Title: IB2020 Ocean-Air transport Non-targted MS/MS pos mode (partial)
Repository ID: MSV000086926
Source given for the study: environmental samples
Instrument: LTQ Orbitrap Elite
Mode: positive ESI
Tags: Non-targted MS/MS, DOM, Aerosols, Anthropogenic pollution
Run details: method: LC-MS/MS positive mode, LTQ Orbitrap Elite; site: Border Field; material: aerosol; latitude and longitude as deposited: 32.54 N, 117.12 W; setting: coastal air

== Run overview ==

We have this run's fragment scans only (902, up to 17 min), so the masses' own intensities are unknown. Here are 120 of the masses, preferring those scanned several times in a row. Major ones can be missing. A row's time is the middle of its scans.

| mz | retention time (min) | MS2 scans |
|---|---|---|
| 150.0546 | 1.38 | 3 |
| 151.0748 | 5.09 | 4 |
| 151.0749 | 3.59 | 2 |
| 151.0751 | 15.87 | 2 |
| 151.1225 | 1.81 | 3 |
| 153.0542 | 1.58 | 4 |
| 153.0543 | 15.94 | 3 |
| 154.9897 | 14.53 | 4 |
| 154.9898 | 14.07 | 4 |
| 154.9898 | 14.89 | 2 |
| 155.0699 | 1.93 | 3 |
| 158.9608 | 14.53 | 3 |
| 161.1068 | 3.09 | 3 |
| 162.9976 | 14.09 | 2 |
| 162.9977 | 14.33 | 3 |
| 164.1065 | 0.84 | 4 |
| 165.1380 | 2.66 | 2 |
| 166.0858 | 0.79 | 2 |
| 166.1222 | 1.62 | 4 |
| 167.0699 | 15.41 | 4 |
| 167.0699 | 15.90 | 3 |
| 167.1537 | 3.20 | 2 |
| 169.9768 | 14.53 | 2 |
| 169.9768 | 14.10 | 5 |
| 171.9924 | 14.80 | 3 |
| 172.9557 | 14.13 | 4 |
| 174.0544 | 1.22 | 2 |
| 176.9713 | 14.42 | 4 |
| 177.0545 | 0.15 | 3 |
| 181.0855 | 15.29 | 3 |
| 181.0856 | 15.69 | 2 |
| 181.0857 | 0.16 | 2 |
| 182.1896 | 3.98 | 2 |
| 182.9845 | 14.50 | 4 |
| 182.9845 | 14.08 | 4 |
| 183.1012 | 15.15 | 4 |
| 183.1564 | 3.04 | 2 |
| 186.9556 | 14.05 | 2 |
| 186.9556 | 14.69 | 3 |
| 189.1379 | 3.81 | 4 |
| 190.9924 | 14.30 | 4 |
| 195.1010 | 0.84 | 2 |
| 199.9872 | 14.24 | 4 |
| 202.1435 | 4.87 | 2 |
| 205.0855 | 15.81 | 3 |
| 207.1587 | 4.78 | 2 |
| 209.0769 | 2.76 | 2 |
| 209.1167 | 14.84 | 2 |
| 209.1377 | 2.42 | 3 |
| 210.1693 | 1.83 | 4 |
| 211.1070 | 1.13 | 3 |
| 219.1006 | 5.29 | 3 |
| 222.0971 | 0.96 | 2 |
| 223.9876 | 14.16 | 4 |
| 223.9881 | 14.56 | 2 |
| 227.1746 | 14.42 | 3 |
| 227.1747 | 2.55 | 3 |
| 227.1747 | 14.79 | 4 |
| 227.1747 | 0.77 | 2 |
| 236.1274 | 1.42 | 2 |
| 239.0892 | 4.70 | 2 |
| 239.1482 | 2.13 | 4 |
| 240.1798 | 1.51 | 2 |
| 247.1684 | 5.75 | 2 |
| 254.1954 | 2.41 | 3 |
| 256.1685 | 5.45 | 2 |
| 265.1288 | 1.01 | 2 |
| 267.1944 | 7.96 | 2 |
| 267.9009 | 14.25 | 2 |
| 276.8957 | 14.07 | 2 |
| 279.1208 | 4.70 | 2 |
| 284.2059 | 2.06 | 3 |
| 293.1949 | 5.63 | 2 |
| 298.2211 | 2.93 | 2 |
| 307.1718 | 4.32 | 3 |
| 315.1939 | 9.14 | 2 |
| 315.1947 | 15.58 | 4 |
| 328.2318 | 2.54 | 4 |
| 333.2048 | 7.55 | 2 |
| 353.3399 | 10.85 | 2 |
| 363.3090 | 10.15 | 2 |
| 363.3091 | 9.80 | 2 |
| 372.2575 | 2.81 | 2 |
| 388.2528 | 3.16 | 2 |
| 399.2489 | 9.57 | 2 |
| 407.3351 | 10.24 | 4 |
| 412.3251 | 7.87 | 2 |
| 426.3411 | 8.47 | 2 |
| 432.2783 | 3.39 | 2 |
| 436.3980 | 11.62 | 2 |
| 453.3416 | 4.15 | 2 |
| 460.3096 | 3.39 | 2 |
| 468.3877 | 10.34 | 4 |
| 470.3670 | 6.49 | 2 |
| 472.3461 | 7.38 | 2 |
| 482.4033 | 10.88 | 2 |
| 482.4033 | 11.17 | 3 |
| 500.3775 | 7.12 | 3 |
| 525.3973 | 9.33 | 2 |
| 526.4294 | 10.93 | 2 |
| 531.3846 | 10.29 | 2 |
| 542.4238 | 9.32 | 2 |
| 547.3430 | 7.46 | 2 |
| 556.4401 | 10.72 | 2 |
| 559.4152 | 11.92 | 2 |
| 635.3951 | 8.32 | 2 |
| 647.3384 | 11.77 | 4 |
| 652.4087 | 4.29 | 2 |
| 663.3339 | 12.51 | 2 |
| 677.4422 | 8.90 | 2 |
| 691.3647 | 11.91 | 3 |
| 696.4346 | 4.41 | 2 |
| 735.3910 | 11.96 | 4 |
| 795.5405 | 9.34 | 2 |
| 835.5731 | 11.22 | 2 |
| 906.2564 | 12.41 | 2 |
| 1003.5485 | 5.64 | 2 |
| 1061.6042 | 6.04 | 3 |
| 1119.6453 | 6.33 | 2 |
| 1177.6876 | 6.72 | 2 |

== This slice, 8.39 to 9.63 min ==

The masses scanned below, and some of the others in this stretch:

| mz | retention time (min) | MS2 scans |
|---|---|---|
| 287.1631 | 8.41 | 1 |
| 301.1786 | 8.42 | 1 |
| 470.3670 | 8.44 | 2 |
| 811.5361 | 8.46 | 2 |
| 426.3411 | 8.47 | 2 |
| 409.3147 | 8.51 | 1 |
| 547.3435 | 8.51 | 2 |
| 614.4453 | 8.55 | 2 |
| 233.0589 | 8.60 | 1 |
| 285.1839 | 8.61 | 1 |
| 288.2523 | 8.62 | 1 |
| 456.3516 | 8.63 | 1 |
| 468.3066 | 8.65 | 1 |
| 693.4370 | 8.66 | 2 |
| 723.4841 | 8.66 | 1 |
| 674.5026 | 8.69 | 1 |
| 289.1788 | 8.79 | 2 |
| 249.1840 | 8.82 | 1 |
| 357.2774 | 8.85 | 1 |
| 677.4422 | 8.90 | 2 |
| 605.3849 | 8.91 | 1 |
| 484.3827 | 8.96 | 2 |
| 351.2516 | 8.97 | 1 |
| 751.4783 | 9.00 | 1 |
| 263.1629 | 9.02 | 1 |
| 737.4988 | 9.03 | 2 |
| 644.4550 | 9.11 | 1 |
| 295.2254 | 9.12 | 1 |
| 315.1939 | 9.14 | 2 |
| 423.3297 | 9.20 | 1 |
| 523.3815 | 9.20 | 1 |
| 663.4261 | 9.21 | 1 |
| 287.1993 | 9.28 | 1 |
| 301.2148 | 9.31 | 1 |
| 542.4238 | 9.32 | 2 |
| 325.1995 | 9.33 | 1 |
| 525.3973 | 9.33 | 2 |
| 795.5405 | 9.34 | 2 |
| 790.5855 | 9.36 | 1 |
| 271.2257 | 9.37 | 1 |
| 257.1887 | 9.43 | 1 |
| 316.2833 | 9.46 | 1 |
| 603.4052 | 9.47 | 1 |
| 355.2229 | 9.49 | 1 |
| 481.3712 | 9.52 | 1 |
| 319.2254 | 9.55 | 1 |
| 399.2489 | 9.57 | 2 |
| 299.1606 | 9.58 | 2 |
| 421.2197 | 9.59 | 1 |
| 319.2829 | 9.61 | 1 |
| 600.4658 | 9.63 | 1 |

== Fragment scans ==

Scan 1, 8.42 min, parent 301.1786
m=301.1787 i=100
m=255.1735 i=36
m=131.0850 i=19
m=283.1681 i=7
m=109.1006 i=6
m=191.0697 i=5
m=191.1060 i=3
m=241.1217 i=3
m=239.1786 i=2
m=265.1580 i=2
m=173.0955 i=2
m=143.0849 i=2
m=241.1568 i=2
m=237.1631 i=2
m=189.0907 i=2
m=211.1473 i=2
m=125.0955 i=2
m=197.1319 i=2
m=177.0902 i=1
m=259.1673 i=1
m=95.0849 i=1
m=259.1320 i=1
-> The ion is C19H25O3+. Confidence 1.00.
Peak assignments:
301.1787 precursor
283.1681 C19H23O2+ (loss of H2O)
265.1580 C19H21O+ (loss of 2 H2O)
255.1735 C18H23O+ (loss of CH2O2)
241.1568 C17H21O+ (loss of C2H4O2)
241.1217 C16H17O2+ (loss of C3H8O)
239.1786 C18H23+ (loss of CH2O3)
237.1631 C18H21+ (loss of CH2O2 + H2O)
211.1473 C16H19+ (loss of C3H6O3)
197.1319 C15H17+ (loss of C4H8O3)
191.1060 C12H15O2+ (loss of C7H10O)
191.0697 C11H11O3+ (loss of C8H14)
189.0907 C12H13O2+ (loss of C7H12O)
173.0955 C12H13O+ (loss of C7H12O2)
143.0849 C11H11+ (loss of C8H14O3)
131.0850 C10H11+ (loss of C9H14O3)
125.0955 C8H13O+ (loss of C11H12O2)
109.1006 C8H13+ (loss of C11H12O3)

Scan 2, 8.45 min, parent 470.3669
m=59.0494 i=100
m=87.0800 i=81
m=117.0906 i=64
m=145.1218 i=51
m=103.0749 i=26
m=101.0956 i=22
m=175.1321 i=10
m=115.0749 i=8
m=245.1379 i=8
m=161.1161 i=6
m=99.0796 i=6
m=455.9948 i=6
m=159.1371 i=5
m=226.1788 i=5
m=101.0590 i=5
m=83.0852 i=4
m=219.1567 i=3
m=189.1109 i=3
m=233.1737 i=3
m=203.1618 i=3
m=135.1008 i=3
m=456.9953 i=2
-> Ion C23H52NO8+, likely [M+NH4]+ of C23H48O8; structure open. Confidence 0.94. Likely class: Organooxygen compounds.
Peak assignments:
245.1379 C12H21O5+
226.1788 C13H24NO2+
175.1321 C9H19O3+
161.1161 C8H17O3+
159.1371 C9H19O2+
145.1218 C8H17O2+
117.0906 C6H13O2+
115.0749 C6H11O2+
103.0749 C5H11O2+
101.0956 C6H13O+
101.0590 C5H9O2+
99.0796 C6H11O+
87.0800 C5H11O+
83.0852 C6H11+
59.0494 C3H7O+
Chance of each structure for C23H48O8 [M+NH4]+:
CCOCC(C)OCC(C)OCC(C)OCC(C)OCC(C)OCC(C)OCC(C)O, p=0.26
CCOC(C)COC(C)COC(C)COC(C)COC(C)COC(C)COC(C)CO, p=0.07
other, p=0.67

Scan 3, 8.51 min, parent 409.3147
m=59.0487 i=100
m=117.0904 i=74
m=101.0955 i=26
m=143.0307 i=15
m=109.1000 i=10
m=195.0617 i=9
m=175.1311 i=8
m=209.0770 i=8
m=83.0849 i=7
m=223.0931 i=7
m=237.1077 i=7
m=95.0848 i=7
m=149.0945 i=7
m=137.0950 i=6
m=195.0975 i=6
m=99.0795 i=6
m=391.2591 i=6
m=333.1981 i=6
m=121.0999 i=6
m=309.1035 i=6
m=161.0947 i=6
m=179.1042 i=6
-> Ion formula probably C21H45O7+. Confidence 0.63.
Peak assignments:
175.1311 C9H19O3+
161.0947 C11H13O+
149.0945 C10H13O+
137.0950 C9H13O+
121.0999 C9H13+
117.0904 C6H13O2+
109.1000 C8H13+
101.0955 C6H13O+
99.0795 C6H11O+
95.0848 C7H11+
83.0849 C6H11+
59.0487 C3H7O+
Chance of each structure for C21H44O7 [M+H]+:
CC(O)COC(C)COC(C)COC(C)COC(C)COC(C)COC(C)C (in silico), p=0.07
CC(C)OC(C)COC(C)COC(C)COC(C)COC(C)COC(C)CO, p=0.06
other, p=0.87

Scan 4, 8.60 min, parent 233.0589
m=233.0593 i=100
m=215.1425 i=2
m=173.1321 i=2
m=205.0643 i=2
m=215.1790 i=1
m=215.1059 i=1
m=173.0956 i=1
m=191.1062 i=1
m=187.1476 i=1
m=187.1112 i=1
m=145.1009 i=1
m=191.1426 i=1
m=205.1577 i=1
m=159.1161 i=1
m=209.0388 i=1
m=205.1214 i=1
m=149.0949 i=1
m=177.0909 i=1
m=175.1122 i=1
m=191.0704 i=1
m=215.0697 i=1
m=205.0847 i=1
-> Mass differences fit CO to 205.0643. No confident formula. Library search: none.

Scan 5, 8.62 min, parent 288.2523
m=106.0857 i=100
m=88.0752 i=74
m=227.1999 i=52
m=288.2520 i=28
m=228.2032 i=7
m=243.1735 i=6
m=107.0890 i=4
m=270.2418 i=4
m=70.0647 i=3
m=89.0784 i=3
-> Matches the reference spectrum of Lauryl diethanolamide. Formula C16H33NO3, ion [M+H]+, structure CCCCCCCCCCCC(=O)N(CCO)CCO. The spectrum does not place double bonds or branches. Belongs to Lipids and lipid-like molecules > Fatty Acyls.
Peak assignments:
288.2520 precursor
270.2418 C16H32NO2+ (loss of H2O)
227.1999 C14H27O2+ (loss of C2H7NO)
106.0857 C4H12NO2+ (loss of C12H22O)
88.0752 C4H10NO+
70.0647 C4H8N+

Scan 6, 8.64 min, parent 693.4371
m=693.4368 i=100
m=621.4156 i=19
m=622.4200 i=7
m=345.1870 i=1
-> Ion C33H66NaO13+, likely [M+Na]+ of C33H66O13; structure open. Another ion of the same compound would help confirm this. Confidence 0.88.
Peak assignments:
693.4368 precursor
621.4156 C30H62NaO11+ (loss of C3H4O2)
345.1870 C15H30NaO7+

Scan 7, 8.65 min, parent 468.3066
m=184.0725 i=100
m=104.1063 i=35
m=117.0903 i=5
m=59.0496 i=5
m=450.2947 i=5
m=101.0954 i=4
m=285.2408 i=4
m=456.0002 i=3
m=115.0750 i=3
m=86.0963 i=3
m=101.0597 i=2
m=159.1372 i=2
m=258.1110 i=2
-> lysophosphatidylcholine; LPC 14:0; C22H46NO7P; [M+H]+. The spectrum gives chain length, not branching or attachment site.
Peak assignments:
450.2947 C22H45NO6P+ (loss of H2O)
184.0725 C5H15NO4P+
117.0903 C6H13O2+
104.1063 C5H14NO+
101.0954 C6H13O+
59.0496 C3H7O+

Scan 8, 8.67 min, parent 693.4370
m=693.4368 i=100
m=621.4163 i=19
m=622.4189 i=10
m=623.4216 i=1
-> Ion C33H66NaO13+, likely [M+Na]+ of C33H66O13; structure open. Another ion of the same compound would help confirm this. Confidence 0.89.

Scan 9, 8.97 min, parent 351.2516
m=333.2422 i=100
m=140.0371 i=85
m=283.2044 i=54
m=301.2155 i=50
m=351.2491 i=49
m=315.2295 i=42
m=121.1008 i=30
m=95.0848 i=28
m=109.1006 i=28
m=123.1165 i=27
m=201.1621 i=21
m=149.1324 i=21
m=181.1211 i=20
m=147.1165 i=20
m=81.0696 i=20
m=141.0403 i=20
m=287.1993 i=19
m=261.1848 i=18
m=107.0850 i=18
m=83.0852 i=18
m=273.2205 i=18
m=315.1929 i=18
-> Ion C21H35O4+, likely [M+H]+ of C21H34O4; structure open. Confidence 0.91.
Peak assignments:
351.2491 precursor
315.2295 C21H31O2+ (loss of 2 H2O)
301.2155 C20H29O2+
287.1993 C19H27O2+
283.2044 C20H27O+
273.2205 C19H29O+ (loss of C2H6O3)
201.1621 C15H21+ (loss of C6H14O4)
181.1211 C11H17O2+ (loss of C10H18O2)
149.1324 C11H17+
147.1165 C11H15+
123.1165 C9H15+
121.1008 C9H13+
109.1006 C8H13+
107.0850 C8H11+
95.0848 C7H11+
83.0852 C6H11+
81.0696 C6H9+

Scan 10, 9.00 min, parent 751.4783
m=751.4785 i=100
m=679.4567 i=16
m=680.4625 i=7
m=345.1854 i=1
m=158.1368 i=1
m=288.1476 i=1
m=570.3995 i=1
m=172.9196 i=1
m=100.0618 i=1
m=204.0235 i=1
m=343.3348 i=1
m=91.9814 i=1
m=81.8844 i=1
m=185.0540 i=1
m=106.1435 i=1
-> Ion formula probably C36H72NaO14+. Another ion of the same compound would help confirm this. Confidence 0.77.
Peak assignments:
751.4785 precursor
679.4567 C33H68NaO12+ (loss of C3H4O2)

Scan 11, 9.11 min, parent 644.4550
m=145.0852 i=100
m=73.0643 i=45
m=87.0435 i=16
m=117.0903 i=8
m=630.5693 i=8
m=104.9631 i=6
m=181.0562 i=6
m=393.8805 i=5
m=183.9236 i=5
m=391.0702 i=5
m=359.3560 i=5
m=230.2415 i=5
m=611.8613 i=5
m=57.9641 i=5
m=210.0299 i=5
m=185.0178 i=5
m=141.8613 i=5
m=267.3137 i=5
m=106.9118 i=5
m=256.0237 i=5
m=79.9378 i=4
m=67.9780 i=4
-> Ion C31H66NO12+, likely [M+NH4]+ of C31H62O12; structure open. A better scan would help confirm this. Confidence 0.80.
Peak assignments:
145.0852 C7H13O3+
117.0903 C6H13O2+
87.0435 C4H7O2+
73.0643 C4H9O+

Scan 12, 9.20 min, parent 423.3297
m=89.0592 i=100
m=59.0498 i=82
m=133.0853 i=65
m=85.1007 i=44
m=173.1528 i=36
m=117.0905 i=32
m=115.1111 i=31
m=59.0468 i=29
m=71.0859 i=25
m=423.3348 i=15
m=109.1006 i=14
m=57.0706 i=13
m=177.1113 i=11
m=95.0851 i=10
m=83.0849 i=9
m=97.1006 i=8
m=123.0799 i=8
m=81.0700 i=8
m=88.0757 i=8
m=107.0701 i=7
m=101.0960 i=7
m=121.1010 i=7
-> Ion C22H47O7+, likely [M+H]+ of C22H46O7; structure open. Confidence 0.83. Likely class: Organooxygen compounds.
Peak assignments:
177.1113 C8H17O4+
173.1528 C10H21O2+
133.0853 C6H13O3+
123.0799 C8H11O+
121.1010 C9H13+
117.0905 C6H13O2+
115.1111 C7H15O+
109.1006 C8H13+
107.0701 C4H11O3+
101.0960 C6H13O+
97.1006 C7H13+
95.0851 C7H11+
89.0592 C4H9O2+
85.1007 C6H13+
83.0849 C6H11+
81.0700 C6H9+
71.0859 C5H11+
59.0498 C3H7O+
Chance of each structure for C22H46O7 [M+H]+:
CCCCCCCCCCOCCOCCOCCOCCOCCOCCO, p=0.29
CCCCCCOCCOCCOCCOCCOCCOCCOCCCC, p=0.06
other, p=0.65

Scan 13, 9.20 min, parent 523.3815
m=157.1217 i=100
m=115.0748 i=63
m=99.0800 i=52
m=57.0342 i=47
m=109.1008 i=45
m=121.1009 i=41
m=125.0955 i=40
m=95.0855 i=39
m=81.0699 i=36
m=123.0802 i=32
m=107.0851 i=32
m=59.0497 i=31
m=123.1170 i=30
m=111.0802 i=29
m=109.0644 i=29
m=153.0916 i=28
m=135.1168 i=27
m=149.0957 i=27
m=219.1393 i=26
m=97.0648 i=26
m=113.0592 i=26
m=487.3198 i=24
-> Ion C27H55O9+, likely [M+H]+ of C27H54O9; structure open. Confidence 0.86. Likely class: Organooxygen compounds. A better scan would help confirm this.
Peak assignments:
157.1217 C9H17O2+
149.0957 C10H13O+
135.1168 C10H15+
125.0955 C8H13O+
123.1170 C9H15+
123.0802 C8H11O+
121.1009 C9H13+
115.0748 C6H11O2+
113.0592 C6H9O2+
111.0802 C7H11O+
109.1008 C8H13+
109.0644 C7H9O+
107.0851 C8H11+
99.0800 C6H11O+
97.0648 C6H9O+
95.0855 C7H11+
81.0699 C6H9+
59.0497 C3H7O+
57.0342 C3H5O+
Chance of each structure:
PPG (9), CC(O)COC(C)COC(C)COC(C)COC(C)COC(C)COC(C)COC(C)COC(C)CO as [M+H-H2O]+, p=0.13
C=CCOCC(C)OCC(C)OCC(C)OCC(C)OCC(C)OCC(C)OCC(C)OCC(C)O as [M+H]+ (in silico), p=0.11
C=CCOC(C)COC(C)COC(C)COC(C)COC(C)COC(C)COC(C)COC(C)CO as [M+H]+ (in silico), p=0.03
other, p=0.73

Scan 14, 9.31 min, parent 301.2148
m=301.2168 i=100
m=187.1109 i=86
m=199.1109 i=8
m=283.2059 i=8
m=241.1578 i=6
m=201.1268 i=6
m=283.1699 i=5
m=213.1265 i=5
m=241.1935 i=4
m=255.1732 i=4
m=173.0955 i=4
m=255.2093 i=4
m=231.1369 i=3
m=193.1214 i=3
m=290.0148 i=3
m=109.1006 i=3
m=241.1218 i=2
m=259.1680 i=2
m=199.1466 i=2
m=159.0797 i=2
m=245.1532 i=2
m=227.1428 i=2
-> Formula candidates: C20H29O2+ 0.89. Assuming C20H29O2+: peaks explained: 255.2093 C19H27+, 255.1732 C18H23O+, 241.1935 C18H25+, 241.1578 C17H21O+, 213.1265 C15H17O+, 201.1268 C14H17O+, 199.1109 C14H15O+, 187.1109 C13H15O+, 173.0955 C12H13O+. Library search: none.

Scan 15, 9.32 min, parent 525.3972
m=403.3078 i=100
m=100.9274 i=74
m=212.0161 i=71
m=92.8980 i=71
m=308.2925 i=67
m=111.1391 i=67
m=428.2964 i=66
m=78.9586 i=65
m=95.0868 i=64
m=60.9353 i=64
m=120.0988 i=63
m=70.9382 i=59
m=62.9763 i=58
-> Ion formula probably C27H57O9+. A better scan would help confirm this.

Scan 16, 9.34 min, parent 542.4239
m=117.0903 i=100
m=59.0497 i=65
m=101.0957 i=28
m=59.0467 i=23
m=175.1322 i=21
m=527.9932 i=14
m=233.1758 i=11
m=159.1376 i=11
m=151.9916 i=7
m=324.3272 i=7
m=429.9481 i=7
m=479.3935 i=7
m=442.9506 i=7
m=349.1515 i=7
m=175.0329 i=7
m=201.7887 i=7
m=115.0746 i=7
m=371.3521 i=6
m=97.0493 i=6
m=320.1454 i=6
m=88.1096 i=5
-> Ion C27H60NO9+, likely [M+NH4]+ of C27H56O9; structure open. A better scan would help confirm this. Confidence 0.91.
Peak assignments:
233.1758 C15H23NO+•
175.1322 C9H19O3+
159.1376 C9H19O2+
117.0903 C6H13O2+
115.0746 C6H11O2+
101.0957 C6H13O+
59.0497 C3H7O+
Chance of each structure for C27H56O9 [M+NH4]+:
CCCOC(C)COC(C)COC(C)COC(C)COC(C)COC(C)COC(C)COC(C)CO, p=0.19
CC(O)COC(C)COC(C)COC(C)COC(C)COC(C)COC(C)COC(C)COC(C)C (in silico), p=0.14
other, p=0.67

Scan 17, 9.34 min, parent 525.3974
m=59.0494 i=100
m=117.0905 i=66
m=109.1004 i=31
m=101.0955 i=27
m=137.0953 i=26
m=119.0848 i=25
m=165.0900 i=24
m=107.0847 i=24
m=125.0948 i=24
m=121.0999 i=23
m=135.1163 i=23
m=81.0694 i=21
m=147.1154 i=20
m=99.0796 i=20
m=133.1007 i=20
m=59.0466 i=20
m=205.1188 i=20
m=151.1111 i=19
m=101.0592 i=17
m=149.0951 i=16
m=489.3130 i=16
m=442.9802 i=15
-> Ion C27H57O9+, likely [M+H]+ of C27H56O9; structure open. Confidence 0.76. Likely class: Organooxygen compounds. A better scan would help confirm this.
Peak assignments:
165.0900 C10H13O2+
151.1111 C10H15O+
149.0951 C10H13O+
147.1154 C11H15+
137.0953 C9H13O+
135.1163 C10H15+
133.1007 C10H13+
125.0948 C8H13O+
121.0999 C9H13+
119.0848 C9H11+
117.0905 C6H13O2+
109.1004 C8H13+
107.0847 C8H11+
101.0955 C6H13O+
101.0592 C5H9O2+
99.0796 C6H11O+
81.0694 C6H9+
59.0494 C3H7O+

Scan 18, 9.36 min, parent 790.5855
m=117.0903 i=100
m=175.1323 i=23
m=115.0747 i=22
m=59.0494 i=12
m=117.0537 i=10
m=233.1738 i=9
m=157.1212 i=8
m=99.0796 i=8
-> Likely CC(O)COC(C)COC(C)COC(C)COC(C)COC(C)COC(C)COC(C)COC(C)COC(C)COC(C)COC(C)COC(C)CO (C39H80O14, [M+NH4]+). Confidence 0.74.
Peak assignments:
233.1738 C12H25O4+
175.1323 C9H19O3+
157.1212 C9H17O2+
117.0903 C6H13O2+
117.0537 C5H9O3+
115.0747 C6H11O2+
99.0796 C6H11O+
59.0494 C3H7O+
Chance of each structure for C39H80O14 [M+NH4]+:
CC(O)COC(C)COC(C)COC(C)COC(C)COC(C)COC(C)COC(C)COC(C)COC(C)COC(C)COC(C)COC(C)CO, p=0.74
other, p=0.26

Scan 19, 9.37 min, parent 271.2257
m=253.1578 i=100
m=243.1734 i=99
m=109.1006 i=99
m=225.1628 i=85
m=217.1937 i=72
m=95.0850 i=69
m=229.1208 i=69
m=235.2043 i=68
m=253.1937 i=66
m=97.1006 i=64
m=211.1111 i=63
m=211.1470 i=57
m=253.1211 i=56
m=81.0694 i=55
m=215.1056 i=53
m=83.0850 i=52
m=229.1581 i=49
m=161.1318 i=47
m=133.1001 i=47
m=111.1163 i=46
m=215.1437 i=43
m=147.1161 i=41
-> Ion formula probably C16H31O3+.

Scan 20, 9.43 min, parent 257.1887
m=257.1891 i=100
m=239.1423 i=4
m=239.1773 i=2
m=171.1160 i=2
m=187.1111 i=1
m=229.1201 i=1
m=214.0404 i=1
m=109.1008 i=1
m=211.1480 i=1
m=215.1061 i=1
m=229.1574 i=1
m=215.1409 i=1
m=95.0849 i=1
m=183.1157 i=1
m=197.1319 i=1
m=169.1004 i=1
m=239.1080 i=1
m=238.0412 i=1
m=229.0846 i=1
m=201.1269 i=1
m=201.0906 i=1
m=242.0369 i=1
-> The ion is C18H25O+. Confidence 1.00.
Peak assignments:
257.1891 precursor
239.1773 C18H23+ (loss of H2O)
229.1574 C16H21O+ (loss of C2H4)
211.1480 C16H19+ (loss of C2H6O)
201.1269 C14H17O+ (loss of C4H8)
197.1319 C15H17+ (loss of C3H8O)
187.1111 C13H15O+ (loss of C5H10)
183.1157 C14H15+ (loss of C4H10O)
171.1160 C13H15+ (loss of C5H10O)
169.1004 C13H13+ (loss of C5H12O)
109.1008 C8H13+ (loss of C10H12O)
95.0849 C7H11+ (loss of C11H14O)

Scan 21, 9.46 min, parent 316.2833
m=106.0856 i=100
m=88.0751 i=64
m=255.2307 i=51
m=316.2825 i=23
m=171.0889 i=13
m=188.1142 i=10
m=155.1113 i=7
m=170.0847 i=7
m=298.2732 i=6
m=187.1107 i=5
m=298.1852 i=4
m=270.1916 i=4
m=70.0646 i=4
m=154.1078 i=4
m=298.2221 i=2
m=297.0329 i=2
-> Ion C18H38NO3+, likely [M+H]+ of C18H37NO3; structure open. Confidence 0.97.
Peak assignments:
316.2825 precursor
298.2732 C18H36NO2+ (loss of H2O)
255.2307 C16H31O2+ (loss of C2H7NO)
106.0856 C4H12NO2+
88.0751 C4H10NO+

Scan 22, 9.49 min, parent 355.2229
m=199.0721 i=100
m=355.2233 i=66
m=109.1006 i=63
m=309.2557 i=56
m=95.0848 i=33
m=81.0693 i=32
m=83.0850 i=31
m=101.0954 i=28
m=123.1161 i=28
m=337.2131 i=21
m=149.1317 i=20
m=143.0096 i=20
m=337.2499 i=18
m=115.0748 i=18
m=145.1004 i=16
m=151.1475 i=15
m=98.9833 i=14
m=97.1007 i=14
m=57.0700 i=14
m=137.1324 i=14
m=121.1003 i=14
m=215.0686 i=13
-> Ion C16H36O6P+, likely [M+H]+ of C16H35O6P; structure open. A better scan would help confirm this. Confidence 0.89.
Peak assignments:
355.2233 precursor
337.2131 C16H34O5P+ (loss of H2O)
199.0721 C6H16O5P+ (loss of C10H20O)
151.1475 C11H19+
149.1317 C11H17+
145.1004 C11H13+
143.0096 C2H8O5P+
137.1324 C10H17+
123.1161 C9H15+
121.1003 C9H13+
115.0748 C6H11O2+
109.1006 C8H13+
101.0954 C6H13O+
98.9833 H4O4P+
97.1007 C7H13+
95.0848 C7H11+
83.0850 C6H11+
81.0693 C6H9+
57.0700 C4H9+
Chance of each structure for C16H35O6P [M+H]+:
CCCCCCCCCCCCOP(=O)(O)OCCOCCO (in silico), p=0.07
2-(2-dodecoxyethoxy)ethyl dihydrogen phosphate, CCCCCCCCCCCCOCCOCCOP(=O)(O)O, p=0.05
bis(2-hexoxyethyl) hydrogen phosphate, CCCCCCOCCOP(=O)(O)OCCOCCCCCC, p=0.03
other, p=0.85

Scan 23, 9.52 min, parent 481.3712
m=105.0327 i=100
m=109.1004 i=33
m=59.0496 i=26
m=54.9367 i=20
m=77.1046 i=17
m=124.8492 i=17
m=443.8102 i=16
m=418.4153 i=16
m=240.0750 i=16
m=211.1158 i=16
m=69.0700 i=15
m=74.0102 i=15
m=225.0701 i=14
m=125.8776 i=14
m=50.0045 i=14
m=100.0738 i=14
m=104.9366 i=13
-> Ion C25H53O8+, likely [M+H]+ of C25H52O8; structure open. Confidence 0.75. Likely class: Organooxygen compounds. A better scan would help confirm this.
Peak assignments:
211.1158 C8H19O6+
109.1004 C8H13+
105.0327 C7H5O+
69.0700 C5H9+
59.0496 C3H7O+

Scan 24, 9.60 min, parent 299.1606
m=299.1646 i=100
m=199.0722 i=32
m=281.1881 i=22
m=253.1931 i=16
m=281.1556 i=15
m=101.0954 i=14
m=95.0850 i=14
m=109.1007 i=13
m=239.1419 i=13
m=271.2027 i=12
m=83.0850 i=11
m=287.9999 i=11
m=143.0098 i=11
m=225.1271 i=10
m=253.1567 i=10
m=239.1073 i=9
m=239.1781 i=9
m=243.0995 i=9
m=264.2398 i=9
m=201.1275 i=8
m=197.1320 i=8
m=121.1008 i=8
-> The ion is C12H28O6P+. A better scan would help confirm this.

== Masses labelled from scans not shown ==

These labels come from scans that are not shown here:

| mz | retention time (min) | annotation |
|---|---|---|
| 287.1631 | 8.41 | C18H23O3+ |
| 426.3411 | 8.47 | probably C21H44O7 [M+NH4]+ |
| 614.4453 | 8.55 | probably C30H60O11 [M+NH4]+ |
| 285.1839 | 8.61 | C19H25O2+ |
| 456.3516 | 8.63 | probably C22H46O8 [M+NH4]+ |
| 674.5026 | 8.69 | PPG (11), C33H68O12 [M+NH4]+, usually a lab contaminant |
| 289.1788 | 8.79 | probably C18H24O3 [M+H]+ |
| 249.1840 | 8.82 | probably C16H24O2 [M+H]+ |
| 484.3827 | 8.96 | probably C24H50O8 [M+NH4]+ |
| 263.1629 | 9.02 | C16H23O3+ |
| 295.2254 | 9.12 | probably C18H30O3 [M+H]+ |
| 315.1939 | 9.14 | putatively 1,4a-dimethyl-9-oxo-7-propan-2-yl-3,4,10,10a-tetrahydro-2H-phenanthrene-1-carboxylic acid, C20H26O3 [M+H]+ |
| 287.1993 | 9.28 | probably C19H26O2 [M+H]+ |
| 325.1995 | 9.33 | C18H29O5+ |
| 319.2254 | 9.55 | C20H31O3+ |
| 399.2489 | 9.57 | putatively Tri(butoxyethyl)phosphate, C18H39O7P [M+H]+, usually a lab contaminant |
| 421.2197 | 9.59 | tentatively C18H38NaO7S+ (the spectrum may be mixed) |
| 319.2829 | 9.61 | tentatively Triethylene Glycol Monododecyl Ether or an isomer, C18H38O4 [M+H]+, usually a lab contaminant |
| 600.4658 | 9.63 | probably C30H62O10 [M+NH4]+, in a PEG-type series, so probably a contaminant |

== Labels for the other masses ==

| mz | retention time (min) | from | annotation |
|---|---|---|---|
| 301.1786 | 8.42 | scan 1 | C19H25O3+ |
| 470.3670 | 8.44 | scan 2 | probably C23H48O8 [M+NH4]+ |
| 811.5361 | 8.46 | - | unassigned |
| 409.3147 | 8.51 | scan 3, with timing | probably [M+H]+ of the molecule that gives 426.3411 (C21H44O7) |
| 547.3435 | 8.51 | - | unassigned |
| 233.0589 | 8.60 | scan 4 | unassigned |
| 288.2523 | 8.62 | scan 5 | putatively Lauryl diethanolamide or an isomer, C16H33NO3 [M+H]+, usually a lab contaminant |
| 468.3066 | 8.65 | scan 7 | LPC 14:0, C22H46NO7P [M+H]+ |
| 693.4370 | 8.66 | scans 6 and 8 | probably C33H66O13 [M+Na]+ |
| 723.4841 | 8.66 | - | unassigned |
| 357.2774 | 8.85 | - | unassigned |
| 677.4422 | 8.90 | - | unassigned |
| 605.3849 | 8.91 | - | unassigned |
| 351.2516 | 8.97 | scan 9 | probably C21H34O4 [M+H]+ |
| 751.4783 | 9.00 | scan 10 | tentatively C36H72NaO14+ |
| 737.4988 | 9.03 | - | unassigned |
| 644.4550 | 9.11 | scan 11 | probably C31H62O12 [M+NH4]+ |
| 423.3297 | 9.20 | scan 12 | probably C22H46O7 [M+H]+ |
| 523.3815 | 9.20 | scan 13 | probably C27H54O9 [M+H]+ |
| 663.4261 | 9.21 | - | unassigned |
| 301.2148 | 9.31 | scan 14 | unassigned |
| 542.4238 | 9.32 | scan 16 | probably C27H56O9 [M+NH4]+ |
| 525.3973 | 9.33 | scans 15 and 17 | probably C27H56O9 [M+H]+ |
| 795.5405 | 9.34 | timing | probably [M+Na]+ of the molecule that gives 790.5855 (C39H80O14), usually a lab contaminant |
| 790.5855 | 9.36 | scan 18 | likely CC(O)COC(C)COC(C)COC(C)COC(C)COC(C)COC(C)COC(C)COC(C)COC(C)COC(C)COC(C)COC(C)CO, C39H80O14 [M+NH4]+, usually a lab contaminant |
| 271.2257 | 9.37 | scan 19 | tentatively C16H31O3+ |
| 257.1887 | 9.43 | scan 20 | C18H25O+ |
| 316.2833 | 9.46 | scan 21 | probably C18H37NO3 [M+H]+ |
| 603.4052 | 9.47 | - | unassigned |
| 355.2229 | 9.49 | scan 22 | probably C16H35O6P [M+H]+ |
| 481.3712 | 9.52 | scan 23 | probably C25H52O8 [M+H]+ |
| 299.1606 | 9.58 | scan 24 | probably C12H28O6P+ |

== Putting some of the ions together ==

- At 8.47 min, 2 masses probably come from one molecule, C21H44O7: 426.3411 [M+NH4]+ and 409.3147 [M+H]+.
- At 9.36 min, 2 masses probably come from one molecule, likely CC(O)COC(C)COC(C)COC(C)COC(C)COC(C)COC(C)COC(C)COC(C)COC(C)COC(C)COC(C)COC(C)CO (C39H80O14), usually a lab contaminant: 790.5855 [M+NH4]+ and 795.5405 [M+Na]+.